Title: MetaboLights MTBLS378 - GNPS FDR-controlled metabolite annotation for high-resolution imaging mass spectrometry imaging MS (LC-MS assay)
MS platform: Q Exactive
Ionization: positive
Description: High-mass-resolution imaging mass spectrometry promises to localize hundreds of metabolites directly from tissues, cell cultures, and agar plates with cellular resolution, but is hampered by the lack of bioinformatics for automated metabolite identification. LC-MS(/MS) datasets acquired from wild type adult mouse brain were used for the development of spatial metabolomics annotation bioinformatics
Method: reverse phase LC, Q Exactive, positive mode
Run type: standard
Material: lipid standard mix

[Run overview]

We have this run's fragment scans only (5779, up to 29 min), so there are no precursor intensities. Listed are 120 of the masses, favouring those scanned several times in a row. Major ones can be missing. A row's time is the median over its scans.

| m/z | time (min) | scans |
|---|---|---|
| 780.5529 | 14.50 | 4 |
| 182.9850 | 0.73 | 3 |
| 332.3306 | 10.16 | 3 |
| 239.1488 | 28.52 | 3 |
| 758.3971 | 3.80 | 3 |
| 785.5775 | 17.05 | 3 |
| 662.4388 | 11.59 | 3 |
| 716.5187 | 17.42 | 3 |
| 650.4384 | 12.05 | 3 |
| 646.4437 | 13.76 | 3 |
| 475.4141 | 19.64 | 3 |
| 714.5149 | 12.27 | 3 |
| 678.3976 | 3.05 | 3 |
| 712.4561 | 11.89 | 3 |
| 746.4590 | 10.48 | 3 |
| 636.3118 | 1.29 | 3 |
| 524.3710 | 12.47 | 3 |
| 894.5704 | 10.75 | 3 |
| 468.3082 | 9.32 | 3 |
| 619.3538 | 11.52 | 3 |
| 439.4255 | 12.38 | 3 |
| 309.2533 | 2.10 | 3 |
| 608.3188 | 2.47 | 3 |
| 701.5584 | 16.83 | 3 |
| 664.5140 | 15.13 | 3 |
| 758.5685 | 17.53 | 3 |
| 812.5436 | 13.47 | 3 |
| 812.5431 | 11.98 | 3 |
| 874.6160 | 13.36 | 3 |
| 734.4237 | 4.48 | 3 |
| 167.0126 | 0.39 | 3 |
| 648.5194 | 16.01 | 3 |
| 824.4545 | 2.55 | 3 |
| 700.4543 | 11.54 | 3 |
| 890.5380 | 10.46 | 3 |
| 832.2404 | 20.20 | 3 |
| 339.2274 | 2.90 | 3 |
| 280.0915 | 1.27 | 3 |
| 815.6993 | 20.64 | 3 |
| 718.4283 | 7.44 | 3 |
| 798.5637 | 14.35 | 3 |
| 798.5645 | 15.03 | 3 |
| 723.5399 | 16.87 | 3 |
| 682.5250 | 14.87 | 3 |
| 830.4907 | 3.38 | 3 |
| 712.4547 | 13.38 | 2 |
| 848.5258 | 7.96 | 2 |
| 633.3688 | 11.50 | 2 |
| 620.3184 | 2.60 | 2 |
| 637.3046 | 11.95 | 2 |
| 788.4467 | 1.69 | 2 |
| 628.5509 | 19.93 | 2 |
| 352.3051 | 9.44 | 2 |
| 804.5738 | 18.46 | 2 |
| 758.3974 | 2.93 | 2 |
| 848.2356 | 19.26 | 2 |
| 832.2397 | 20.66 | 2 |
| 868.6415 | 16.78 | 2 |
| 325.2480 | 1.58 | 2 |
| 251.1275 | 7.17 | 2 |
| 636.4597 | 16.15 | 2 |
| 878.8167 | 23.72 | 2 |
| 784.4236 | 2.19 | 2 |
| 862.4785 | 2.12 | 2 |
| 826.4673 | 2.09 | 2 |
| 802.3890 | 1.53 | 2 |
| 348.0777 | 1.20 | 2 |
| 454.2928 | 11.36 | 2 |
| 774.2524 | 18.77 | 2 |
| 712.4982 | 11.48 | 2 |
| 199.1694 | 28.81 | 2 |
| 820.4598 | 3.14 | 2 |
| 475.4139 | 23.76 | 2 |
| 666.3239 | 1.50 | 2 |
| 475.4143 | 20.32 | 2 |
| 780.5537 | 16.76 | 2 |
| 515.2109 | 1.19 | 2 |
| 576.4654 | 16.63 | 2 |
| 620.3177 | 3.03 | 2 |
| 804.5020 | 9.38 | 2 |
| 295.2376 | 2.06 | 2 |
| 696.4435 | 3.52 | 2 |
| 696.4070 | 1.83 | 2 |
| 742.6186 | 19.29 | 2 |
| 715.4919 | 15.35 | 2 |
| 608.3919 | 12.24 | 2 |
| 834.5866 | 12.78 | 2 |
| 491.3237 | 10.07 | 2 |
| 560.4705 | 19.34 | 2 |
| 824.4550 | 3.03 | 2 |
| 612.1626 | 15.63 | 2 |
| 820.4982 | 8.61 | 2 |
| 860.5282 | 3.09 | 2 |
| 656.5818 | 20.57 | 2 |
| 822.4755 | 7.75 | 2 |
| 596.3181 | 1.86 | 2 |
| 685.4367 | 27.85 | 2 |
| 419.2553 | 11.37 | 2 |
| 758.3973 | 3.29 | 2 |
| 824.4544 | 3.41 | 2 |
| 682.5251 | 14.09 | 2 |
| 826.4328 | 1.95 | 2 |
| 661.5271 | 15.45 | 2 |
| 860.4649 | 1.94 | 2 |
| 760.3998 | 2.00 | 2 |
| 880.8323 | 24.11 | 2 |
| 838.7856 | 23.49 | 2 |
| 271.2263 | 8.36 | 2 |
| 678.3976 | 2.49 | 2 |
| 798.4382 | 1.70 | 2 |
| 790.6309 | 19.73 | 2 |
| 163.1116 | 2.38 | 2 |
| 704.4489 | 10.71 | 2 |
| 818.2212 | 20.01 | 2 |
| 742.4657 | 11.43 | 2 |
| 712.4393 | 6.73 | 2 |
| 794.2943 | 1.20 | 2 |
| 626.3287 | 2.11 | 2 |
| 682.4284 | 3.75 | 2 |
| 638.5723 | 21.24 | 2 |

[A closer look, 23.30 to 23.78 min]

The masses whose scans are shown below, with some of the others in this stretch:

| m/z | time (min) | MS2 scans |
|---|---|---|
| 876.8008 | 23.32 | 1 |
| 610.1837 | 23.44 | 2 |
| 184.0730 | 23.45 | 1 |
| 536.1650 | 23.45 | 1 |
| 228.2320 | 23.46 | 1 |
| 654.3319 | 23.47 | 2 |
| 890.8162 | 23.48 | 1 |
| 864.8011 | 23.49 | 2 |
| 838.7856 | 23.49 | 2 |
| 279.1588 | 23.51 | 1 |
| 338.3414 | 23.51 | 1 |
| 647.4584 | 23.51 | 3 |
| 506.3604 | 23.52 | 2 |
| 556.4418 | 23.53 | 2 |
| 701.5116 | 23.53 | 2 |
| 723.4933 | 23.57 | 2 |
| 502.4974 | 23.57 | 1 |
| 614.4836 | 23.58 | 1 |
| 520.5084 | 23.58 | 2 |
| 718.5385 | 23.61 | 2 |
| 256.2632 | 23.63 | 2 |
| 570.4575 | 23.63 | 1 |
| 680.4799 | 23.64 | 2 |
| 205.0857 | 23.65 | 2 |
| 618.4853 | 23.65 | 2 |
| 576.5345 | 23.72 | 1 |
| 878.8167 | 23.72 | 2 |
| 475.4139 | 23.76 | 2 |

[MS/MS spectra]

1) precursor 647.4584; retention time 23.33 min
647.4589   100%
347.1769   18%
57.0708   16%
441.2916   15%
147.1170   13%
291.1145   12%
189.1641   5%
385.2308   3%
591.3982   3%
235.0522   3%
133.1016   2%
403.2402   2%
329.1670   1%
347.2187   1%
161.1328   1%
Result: Likely formula C42H63O3P ([M+H]+, ion C42H64O3P+). Likely class: Benzene and substituted derivatives.
Peak formulas, by exact mass: 647.4589: precursor; 591.3982: C38H56O3P+ loss of C4H8; 403.2402: C24H36O3P+; 291.1145: C16H20O3P+; 235.0522: C12H12O3P+; 189.1641: C14H21+; 147.1170: C11H15+; 133.1016: C10H13+; 57.0708: C4H9+

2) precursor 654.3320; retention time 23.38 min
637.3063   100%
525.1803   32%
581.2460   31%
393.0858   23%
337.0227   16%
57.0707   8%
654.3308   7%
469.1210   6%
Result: Tentatively CC(C)(C)c1ccc(OP2(=O)OCC3(CO2)COP(=O)(Oc2ccc(C(C)(C)C)cc2C(C)(C)C)OC3)c(C(C)(C)C)c1 or a related isomer (C33H50O8P2, [M+NH4]+).
Peak formulas, by exact mass: 654.3308: precursor; 637.3063: C33H51O8P2+ loss of NH3; 581.2460: C29H43O8P2+ loss of C4H11N; 525.1803: C25H35O8P2+ loss of C8H19N; 469.1210: C21H27O8P2+ loss of C12H27N; 57.0707: C4H9+
Candidates for C33H50O8P2 [M+NH4]+, with the chance of each: CC(C)(C)c1ccc(OP2(=O)OCC3(CO2)COP(=O)(Oc2ccc(C(C)(C)C)cc2C(C)(C)C)OC3)c(C(C)(C)C)c1, p=0.37; none of these, p=0.63

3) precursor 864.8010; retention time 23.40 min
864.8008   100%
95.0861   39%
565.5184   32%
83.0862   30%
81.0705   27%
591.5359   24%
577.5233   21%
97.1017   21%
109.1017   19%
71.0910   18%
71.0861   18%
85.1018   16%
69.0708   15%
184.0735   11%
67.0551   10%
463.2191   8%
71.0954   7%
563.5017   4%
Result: Level 3: TG 51:1 | C54H102O6 | [M+NH4]+.
Peak formulas, by exact mass: 864.8008: precursor; 591.5359: C38H71O4+; 577.5233: C37H69O4+; 109.1017: C8H13+; 97.1017: C7H13+; 95.0861: C7H11+; 85.1018: C6H13+; 83.0862: C6H11+; 81.0705: C6H9+; 71.0861: C5H11+; 69.0708: C5H9+; 67.0551: C5H7+

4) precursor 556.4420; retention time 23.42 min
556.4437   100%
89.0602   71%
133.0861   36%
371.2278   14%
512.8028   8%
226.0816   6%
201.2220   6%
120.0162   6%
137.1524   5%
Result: Tentatively Octaethylene glycol monododecyl ether, CCCCCCCCCCCCOCCOCCOCCOCCOCCOCCOCCOCCO or a related isomer (C28H58O9, [M+NH4]+).
Peak formulas, by exact mass: 556.4437: precursor; 371.2278: C16H35O9+ loss of C12H27N; 201.2220: C13H29O+; 133.0861: C6H13O3+; 89.0602: C4H9O2+
Candidates for C28H58O9 [M+NH4]+, with the chance of each: Octaethylene glycol monododecyl ether, CCCCCCCCCCCCOCCOCCOCCOCCOCCOCCOCCOCCO, p=0.41; none of these, p=0.59

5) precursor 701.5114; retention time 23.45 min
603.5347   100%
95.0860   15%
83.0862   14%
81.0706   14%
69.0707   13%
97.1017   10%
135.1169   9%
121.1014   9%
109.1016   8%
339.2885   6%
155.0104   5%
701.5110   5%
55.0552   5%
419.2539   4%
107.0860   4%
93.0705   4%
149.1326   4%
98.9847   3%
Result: The ion is C39H74O8P+.

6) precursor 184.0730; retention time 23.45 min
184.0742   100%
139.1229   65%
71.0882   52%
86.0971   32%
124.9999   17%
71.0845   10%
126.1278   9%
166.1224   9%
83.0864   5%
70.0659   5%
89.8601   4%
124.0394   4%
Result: Ion formula probably C5H15NO4P+. The call may need more than this one scan.

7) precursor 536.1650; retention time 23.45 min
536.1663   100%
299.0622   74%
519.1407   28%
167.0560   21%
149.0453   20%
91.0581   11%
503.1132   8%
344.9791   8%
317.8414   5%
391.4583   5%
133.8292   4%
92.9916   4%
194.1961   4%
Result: Reads as siloxane background ion.

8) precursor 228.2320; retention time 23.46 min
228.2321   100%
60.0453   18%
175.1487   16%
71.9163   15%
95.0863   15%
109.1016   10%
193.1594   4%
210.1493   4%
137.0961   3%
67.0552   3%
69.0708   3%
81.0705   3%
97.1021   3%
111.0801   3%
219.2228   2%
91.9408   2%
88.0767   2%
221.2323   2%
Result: Ion formula probably C14H30NO+.
Peak formulas, by exact mass: 228.2321: precursor; 111.0801: C7H11O+; 109.1016: C8H13+; 97.1021: C7H13+ loss of C7H17NO; 95.0863: C7H11+; 88.0767: C4H10NO+ loss of C10H20; 81.0705: C6H9+; 69.0708: C5H9+ loss of C9H21NO; 67.0552: C5H7+; 60.0453: C2H6NO+ loss of C12H24

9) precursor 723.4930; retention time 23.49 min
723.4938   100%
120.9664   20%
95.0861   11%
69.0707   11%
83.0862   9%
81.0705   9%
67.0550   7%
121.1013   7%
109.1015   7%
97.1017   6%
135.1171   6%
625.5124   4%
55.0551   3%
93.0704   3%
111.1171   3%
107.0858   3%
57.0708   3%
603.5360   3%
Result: Ion formula probably C39H73NaO8P+. Likely class: Glycerophospholipids.
Peak formulas, by exact mass: 723.4938: precursor; 603.5360: C37H72NaO4+ loss of C2HO4P; 135.1171: C10H15+; 121.1013: C9H13+; 111.1171: C8H15+; 109.1015: C8H13+; 107.0858: C8H11+; 97.1017: C7H13+; 95.0861: C7H11+; 93.0704: C7H9+; 83.0862: C6H11+; 81.0705: C6H9+; 69.0707: C5H9+; 67.0550: C5H7+; 57.0708: C4H9+; 55.0551: C4H7+

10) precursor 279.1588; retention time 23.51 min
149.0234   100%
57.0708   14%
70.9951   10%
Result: Ion formula probably C16H23O4+.
Peak formulas, by exact mass: 149.0234: C8H5O3+ loss of C8H18O; 57.0708: C4H9+

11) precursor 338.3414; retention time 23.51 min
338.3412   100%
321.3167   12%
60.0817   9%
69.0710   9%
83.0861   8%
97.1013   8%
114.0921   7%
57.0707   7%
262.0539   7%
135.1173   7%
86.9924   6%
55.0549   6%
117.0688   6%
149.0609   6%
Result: Likely the lipid FA 22:1 amide (C22H43NO, [M+H]+).
Peak formulas, by exact mass: 338.3412: precursor; 321.3167: C22H41O+ loss of NH3; 135.1173: C10H15+; 114.0921: C6H12NO+; 97.1013: C7H13+; 83.0861: C6H11+; 69.0710: C5H9+; 60.0817: C3H10N+; 57.0707: C4H9+; 55.0549: C4H7+

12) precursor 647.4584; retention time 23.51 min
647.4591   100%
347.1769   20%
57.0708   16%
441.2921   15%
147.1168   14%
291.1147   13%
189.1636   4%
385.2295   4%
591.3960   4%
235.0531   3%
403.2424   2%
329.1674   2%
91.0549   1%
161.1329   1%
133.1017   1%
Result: The ion is C42H64O3P+. Likely class: Benzene and substituted derivatives.
Peak formulas, by exact mass: 647.4591: precursor; 403.2424: C24H36O3P+; 291.1147: C16H20O3P+; 235.0531: C12H12O3P+; 189.1636: C14H21+; 147.1168: C11H15+; 91.0549: C7H7+; 57.0708: C4H9+

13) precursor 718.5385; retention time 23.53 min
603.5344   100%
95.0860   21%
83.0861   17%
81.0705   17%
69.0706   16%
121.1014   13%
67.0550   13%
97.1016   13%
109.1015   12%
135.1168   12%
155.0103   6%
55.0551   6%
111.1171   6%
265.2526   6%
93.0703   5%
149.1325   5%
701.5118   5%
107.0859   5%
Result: The ion is C39H77NO8P+. Likely class: Glycerophospholipids.
Peak formulas, by exact mass: 701.5118: C39H74O8P+ loss of NH3; 155.0103: C3H8O5P+; 149.1325: C11H17+; 135.1168: C10H15+; 121.1014: C9H13+; 111.1171: C8H15+; 109.1015: C8H13+; 107.0859: C8H11+; 97.1016: C7H13+; 95.0860: C7H11+; 93.0703: C7H9+; 83.0861: C6H11+; 81.0705: C6H9+; 69.0706: C5H9+; 67.0550: C5H7+; 55.0551: C4H7+

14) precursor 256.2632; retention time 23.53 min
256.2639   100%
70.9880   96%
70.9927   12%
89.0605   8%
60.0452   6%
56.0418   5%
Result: Ion formula probably C16H34NO+. Some main peaks are unassigned, so the spectrum may be mixed.

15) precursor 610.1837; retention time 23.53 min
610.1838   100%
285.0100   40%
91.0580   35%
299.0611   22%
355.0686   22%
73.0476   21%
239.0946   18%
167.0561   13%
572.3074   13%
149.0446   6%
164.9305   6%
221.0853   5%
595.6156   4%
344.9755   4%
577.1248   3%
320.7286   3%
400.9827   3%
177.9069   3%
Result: Reads as siloxane background ion.

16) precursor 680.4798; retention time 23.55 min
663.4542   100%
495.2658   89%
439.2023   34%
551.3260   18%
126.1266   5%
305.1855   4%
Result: [M+NH4]+ of C42H63O4P, probably Tris(2,4-di-tert-butylphenyl)phosphate, CC(C)(C)c1ccc(OP(=O)(Oc2ccc(C(C)(C)C)cc2C(C)(C)C)Oc2ccc(C(C)(C)C)cc2C(C)(C)C)c(C(C)(C)C)c1.

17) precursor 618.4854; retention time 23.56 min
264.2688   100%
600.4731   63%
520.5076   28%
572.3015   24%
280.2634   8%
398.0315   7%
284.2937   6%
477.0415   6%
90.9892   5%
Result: The ion is C34H69NO6P+. This scan alone may not settle the call.

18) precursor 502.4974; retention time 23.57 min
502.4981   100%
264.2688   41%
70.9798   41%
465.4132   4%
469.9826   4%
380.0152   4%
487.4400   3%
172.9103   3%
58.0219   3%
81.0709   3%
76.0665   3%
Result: Ion formula probably C34H64NO+.
Peak formulas, by exact mass: 502.4981: precursor; 264.2688: C18H34N+; 81.0709: C6H9+

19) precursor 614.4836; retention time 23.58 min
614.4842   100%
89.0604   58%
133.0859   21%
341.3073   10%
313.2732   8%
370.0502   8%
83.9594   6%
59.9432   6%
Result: Likely formula C31H64O10 ([M+NH4]+, ion C31H68NO10+). Likely class: Organooxygen compounds.
Peak formulas, by exact mass: 614.4842: precursor; 133.0859: C6H13O3+; 89.0604: C4H9O2+
Candidates for C31H64O10 [M+NH4]+, with the chance of each: CCCCCCCCCCCCCOCCOCCOCCOCCOCCOCCOCCOCCOCCO, p=0.27; none of these, p=0.73

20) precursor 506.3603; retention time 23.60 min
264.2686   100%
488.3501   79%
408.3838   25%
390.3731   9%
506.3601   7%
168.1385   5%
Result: Likely the lipid CerP 26:1;O2 (C26H52NO6P, [M+H]+).
Peak formulas, by exact mass: 506.3601: precursor; 488.3501: C26H51NO5P+ loss of H2O; 408.3838: C26H50NO2+ loss of H3PO4; 264.2686: C18H34N+; 168.1385: C10H18NO+

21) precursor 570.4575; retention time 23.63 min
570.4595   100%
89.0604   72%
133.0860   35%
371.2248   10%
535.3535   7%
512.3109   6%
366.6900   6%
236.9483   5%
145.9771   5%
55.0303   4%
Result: Likely formula C29H60O9 ([M+NH4]+, ion C29H64NO9+). This scan alone may not settle the call.
Peak formulas, by exact mass: 570.4595: precursor; 133.0860: C6H13O3+; 89.0604: C4H9O2+
Candidates for C29H60O9 [M+NH4]+, with the chance of each: CCCCCCCCCCCC(C)OCCOCCOCCOCCOCCOCCOCCOCCO, p=0.19; CCCCCCCCCCCCCOCCOCCOCCOCCOCCOCCOCCOCCO, p=0.05; none of these, p=0.76

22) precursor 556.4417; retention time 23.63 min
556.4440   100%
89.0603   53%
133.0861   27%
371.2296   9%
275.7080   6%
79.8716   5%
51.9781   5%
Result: Tentatively Octaethylene glycol monododecyl ether, CCCCCCCCCCCCOCCOCCOCCOCCOCCOCCOCCOCCO or a related isomer (C28H58O9, [M+NH4]+). Likely class: Organooxygen compounds.
Peak formulas, by exact mass: 556.4440: precursor; 371.2296: C16H35O9+ loss of C12H27N; 133.0861: C6H13O3+; 89.0603: C4H9O2+
Candidates for C28H58O9 [M+NH4]+, with the chance of each: Octaethylene glycol monododecyl ether, CCCCCCCCCCCCOCCOCCOCCOCCOCCOCCOCCOCCO, p=0.41; none of these, p=0.59

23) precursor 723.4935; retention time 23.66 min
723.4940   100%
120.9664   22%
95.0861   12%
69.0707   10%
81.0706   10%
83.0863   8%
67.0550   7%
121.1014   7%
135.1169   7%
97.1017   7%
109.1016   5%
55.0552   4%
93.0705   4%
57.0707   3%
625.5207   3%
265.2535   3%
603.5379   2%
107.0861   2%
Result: Ion formula probably C39H73NaO8P+. Likely class: Glycerophospholipids.
Peak formulas, by exact mass: 723.4940: precursor; 625.5207: C39H70NaO4+ loss of H3PO4; 265.2535: C18H33O+; 135.1169: C10H15+; 121.1014: C9H13+; 109.1016: C8H13+; 107.0861: C8H11+; 97.1017: C7H13+; 95.0861: C7H11+; 93.0705: C7H9+; 83.0863: C6H11+; 81.0706: C6H9+; 69.0707: C5H9+; 67.0550: C5H7+; 57.0707: C4H9+; 55.0552: C4H7+

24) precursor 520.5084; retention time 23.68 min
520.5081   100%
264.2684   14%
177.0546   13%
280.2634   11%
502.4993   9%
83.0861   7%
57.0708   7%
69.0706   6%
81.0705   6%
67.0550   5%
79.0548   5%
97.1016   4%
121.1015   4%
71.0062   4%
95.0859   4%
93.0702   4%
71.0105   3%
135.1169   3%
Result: The ion is C34H66NO2+.
Peak formulas, by exact mass: 520.5081: precursor; 502.4993: C34H64NO+ loss of H2O; 135.1169: C10H15+; 121.1015: C9H13+; 97.1016: C7H13+; 95.0859: C7H11+; 93.0702: C7H9+; 83.0861: C6H11+; 81.0705: C6H9+; 79.0548: C6H7+; 69.0706: C5H9+; 67.0550: C5H7+; 57.0708: C4H9+

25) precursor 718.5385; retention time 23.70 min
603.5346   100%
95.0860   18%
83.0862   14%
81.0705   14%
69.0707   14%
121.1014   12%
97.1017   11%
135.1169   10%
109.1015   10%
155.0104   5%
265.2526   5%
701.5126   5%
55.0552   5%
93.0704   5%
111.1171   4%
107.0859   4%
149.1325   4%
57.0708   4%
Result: The ion is C39H77NO8P+.

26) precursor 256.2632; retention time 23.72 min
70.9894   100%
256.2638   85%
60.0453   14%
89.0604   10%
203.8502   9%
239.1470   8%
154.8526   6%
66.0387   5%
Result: Ion formula probably C16H34NO+. Some main peaks are unassigned, so the spectrum may be mixed.

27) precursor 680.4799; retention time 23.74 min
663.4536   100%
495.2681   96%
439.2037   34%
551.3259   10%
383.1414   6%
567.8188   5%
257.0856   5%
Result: Ion formula probably C42H67NO4P+. Likely class: Organic phosphoric acids and derivatives.
Peak formulas, by exact mass: 495.2681: C30H40O4P+ loss of C12H27N; 439.2037: C26H32O4P+; 383.1414: C22H24O4P+

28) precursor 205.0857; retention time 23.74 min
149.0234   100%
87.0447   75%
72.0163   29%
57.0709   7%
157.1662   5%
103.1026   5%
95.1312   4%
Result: Likely Monobutyl phthalate, CCCCOC(=O)c1ccccc1C(=O)O or a close isomer (C12H14O4, [M+H-H2O]+).
Peak formulas, by exact mass: 149.0234: C8H5O3+ loss of C4H8; 87.0447: C4H7O2+ loss of C8H6O; 57.0709: C4H9+ loss of C8H4O3
Candidates for C12H14O4 [M+H-H2O]+, with the chance of each: Monobutyl phthalate, CCCCOC(=O)c1ccccc1C(=O)O, p=0.40; none of these, p=0.60

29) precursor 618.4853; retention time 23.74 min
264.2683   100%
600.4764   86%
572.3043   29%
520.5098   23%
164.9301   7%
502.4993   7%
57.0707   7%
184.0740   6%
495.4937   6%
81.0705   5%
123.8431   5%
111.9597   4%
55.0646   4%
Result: The ion is C34H69NO6P+. This scan alone may not settle the call.

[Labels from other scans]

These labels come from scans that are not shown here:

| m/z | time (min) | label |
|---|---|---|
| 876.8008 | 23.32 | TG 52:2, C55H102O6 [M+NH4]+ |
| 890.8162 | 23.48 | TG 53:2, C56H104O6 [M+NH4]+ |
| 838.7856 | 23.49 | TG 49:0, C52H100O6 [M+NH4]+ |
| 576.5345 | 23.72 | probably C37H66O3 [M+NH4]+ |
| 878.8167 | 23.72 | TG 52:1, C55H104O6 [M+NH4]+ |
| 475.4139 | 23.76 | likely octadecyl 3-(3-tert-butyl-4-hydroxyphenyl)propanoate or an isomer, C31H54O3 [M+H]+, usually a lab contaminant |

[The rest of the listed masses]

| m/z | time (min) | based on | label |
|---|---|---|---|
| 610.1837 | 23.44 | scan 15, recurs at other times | probably a siloxane background ion (perhaps background, or a peak's tail) |
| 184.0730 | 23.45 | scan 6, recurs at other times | tentatively C5H15NO4P+ (perhaps background, or a peak's tail) |
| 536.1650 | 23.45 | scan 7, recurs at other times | probably a siloxane background ion (perhaps background, or a peak's tail) |
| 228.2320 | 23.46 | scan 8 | tentatively C14H30NO+ |
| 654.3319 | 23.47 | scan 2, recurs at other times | tentatively CC(C)(C)c1ccc(OP2(=O)OCC3(CO2)COP(=O)(Oc2ccc(C(C)(C)C)cc2C(C)(C)C)OC3)c(C(C)(C)C)c1 or an isomer, C33H50O8P2 [M+NH4]+, usually a lab contaminant (perhaps background, or a peak's tail) |
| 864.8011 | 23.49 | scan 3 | TG 51:1, C54H102O6 [M+NH4]+ |
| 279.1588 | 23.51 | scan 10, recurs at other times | tentatively C16H23O4+ (perhaps background, or a peak's tail) |
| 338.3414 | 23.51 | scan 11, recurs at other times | likely FA 22:1 amide, C22H43NO [M+H]+, usually a lab contaminant (perhaps background, or a peak's tail) |
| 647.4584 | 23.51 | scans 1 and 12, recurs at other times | probably C42H63O3P [M+H]+ (perhaps background, or a peak's tail) |
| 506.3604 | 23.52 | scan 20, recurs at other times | likely CerP 26:1;O2, C26H52NO6P [M+H]+, often an added standard (perhaps background, or a peak's tail) |
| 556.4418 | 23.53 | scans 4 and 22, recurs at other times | tentatively Octaethylene glycol monododecyl ether or an isomer, C28H58O9 [M+NH4]+, usually a lab contaminant (perhaps background, or a peak's tail) |
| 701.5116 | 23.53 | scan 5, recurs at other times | probably C39H74O8P+ (perhaps background, or a peak's tail) |
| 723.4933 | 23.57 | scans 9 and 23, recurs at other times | tentatively C39H73NaO8P+ (perhaps background, or a peak's tail) |
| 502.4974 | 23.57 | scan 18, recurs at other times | tentatively C34H64NO+ (perhaps background, or a peak's tail) |
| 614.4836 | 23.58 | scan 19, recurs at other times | probably C31H64O10 [M+NH4]+ (perhaps background, or a peak's tail) |
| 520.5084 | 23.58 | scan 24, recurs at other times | C34H66NO2+ (perhaps background, or a peak's tail) |
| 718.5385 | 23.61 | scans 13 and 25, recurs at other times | C39H77NO8P+ (perhaps background, or a peak's tail) |
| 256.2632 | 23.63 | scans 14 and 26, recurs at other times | tentatively C16H34NO+ (the spectrum may be mixed) (perhaps background, or a peak's tail) |
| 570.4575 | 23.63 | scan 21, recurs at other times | probably C29H60O9 [M+NH4]+ (perhaps background, or a peak's tail) |
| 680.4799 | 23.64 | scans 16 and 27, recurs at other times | likely Tris(2,4-di-tert-butylphenyl)phosphate, C42H63O4P [M+NH4]+, usually a lab contaminant (perhaps background, or a peak's tail) |
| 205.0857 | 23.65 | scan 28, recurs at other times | likely Monobutyl phthalate or an isomer, C12H14O4 [M+H-H2O]+, usually a lab contaminant (perhaps background, or a peak's tail) |
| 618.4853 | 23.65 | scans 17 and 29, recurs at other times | probably C34H69NO6P+ (perhaps background, or a peak's tail) |